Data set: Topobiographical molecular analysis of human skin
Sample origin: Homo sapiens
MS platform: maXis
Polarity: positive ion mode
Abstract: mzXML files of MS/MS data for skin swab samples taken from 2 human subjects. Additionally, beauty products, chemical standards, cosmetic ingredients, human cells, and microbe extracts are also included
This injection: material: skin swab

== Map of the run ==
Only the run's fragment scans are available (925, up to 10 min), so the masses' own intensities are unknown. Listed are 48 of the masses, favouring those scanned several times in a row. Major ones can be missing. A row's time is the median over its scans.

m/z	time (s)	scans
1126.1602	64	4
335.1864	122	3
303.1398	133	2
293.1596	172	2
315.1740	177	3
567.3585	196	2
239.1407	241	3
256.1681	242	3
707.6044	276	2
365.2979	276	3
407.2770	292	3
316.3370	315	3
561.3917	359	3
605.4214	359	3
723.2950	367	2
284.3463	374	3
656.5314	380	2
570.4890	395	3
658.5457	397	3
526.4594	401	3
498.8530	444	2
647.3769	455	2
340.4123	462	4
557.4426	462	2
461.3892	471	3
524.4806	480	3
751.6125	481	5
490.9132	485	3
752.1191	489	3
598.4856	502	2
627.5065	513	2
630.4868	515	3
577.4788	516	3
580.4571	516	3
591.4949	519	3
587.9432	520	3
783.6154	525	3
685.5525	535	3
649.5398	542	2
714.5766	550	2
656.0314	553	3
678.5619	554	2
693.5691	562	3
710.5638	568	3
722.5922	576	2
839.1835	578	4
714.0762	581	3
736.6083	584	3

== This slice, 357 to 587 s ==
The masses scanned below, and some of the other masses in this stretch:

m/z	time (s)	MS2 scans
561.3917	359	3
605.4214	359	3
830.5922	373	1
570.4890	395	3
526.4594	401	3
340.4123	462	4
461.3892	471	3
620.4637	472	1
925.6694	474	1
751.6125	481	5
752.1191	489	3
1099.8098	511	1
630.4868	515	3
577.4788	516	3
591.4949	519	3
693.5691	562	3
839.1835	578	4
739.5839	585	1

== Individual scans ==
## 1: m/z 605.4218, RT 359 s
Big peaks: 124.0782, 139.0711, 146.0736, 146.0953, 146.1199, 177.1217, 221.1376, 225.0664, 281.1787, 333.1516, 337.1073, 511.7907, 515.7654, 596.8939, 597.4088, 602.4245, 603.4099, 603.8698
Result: Best ion formula, uncertain: C30H62NaO10+. This ion alone may not settle the call.

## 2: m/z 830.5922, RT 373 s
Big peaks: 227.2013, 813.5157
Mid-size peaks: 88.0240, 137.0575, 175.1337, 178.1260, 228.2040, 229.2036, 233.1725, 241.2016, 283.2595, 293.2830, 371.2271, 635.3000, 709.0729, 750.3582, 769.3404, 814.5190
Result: Best ion formula, uncertain: C52H80NO7+. The call may need more than this one scan.
Peaks: 137.0575 C8H9O2+; 175.1337 C9H19O3+; 227.2013 C14H27O2+; 233.1725 C12H25O4+; 283.2595 C18H35O2+; 293.2830 C20H37O+

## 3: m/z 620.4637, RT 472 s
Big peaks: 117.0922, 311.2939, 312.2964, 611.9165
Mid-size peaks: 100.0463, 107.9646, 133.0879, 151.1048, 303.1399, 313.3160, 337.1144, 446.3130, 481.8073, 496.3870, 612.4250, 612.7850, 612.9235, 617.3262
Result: Best ion formula, uncertain: C33H67NO7P+.

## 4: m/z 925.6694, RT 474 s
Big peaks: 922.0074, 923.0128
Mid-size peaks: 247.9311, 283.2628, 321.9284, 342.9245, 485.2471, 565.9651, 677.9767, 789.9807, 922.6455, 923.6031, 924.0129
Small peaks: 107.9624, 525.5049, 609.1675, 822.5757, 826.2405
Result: Best ion formula, uncertain: C58H94KO6+. This ion alone may not settle the call. Much of the strong signal is not assigned to this ion.

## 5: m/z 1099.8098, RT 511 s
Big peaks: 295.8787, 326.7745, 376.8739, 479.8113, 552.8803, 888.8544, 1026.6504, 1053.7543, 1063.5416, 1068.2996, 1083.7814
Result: Best ion formula, uncertain: C71H112KO6+. This ion alone may not settle the call.

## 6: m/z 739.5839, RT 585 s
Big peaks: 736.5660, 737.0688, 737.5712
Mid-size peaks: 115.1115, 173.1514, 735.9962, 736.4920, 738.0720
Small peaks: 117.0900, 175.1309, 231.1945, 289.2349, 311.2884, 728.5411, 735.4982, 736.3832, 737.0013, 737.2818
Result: Best ion formula, uncertain: C42H79N2O8+. This ion alone may not settle the call.

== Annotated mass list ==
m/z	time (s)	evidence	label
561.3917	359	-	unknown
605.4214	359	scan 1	tentatively C30H62NaO10+
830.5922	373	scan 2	tentatively C52H80NO7+
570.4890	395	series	likely an ethoxylated polymer, one of a series with steps of C2H4O
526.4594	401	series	likely an ethoxylated polymer, one of a series with steps of C2H4O
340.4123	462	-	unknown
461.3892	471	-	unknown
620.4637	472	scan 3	tentatively C33H67NO7P+, in a PEG-type series, so probably a contaminant
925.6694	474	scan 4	tentatively C58H94KO6+ (the spectrum may be mixed)
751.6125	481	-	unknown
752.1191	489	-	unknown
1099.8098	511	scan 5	tentatively C71H112KO6+
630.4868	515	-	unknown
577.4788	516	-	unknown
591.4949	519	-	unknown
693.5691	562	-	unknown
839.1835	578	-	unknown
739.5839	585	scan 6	tentatively C42H79N2O8+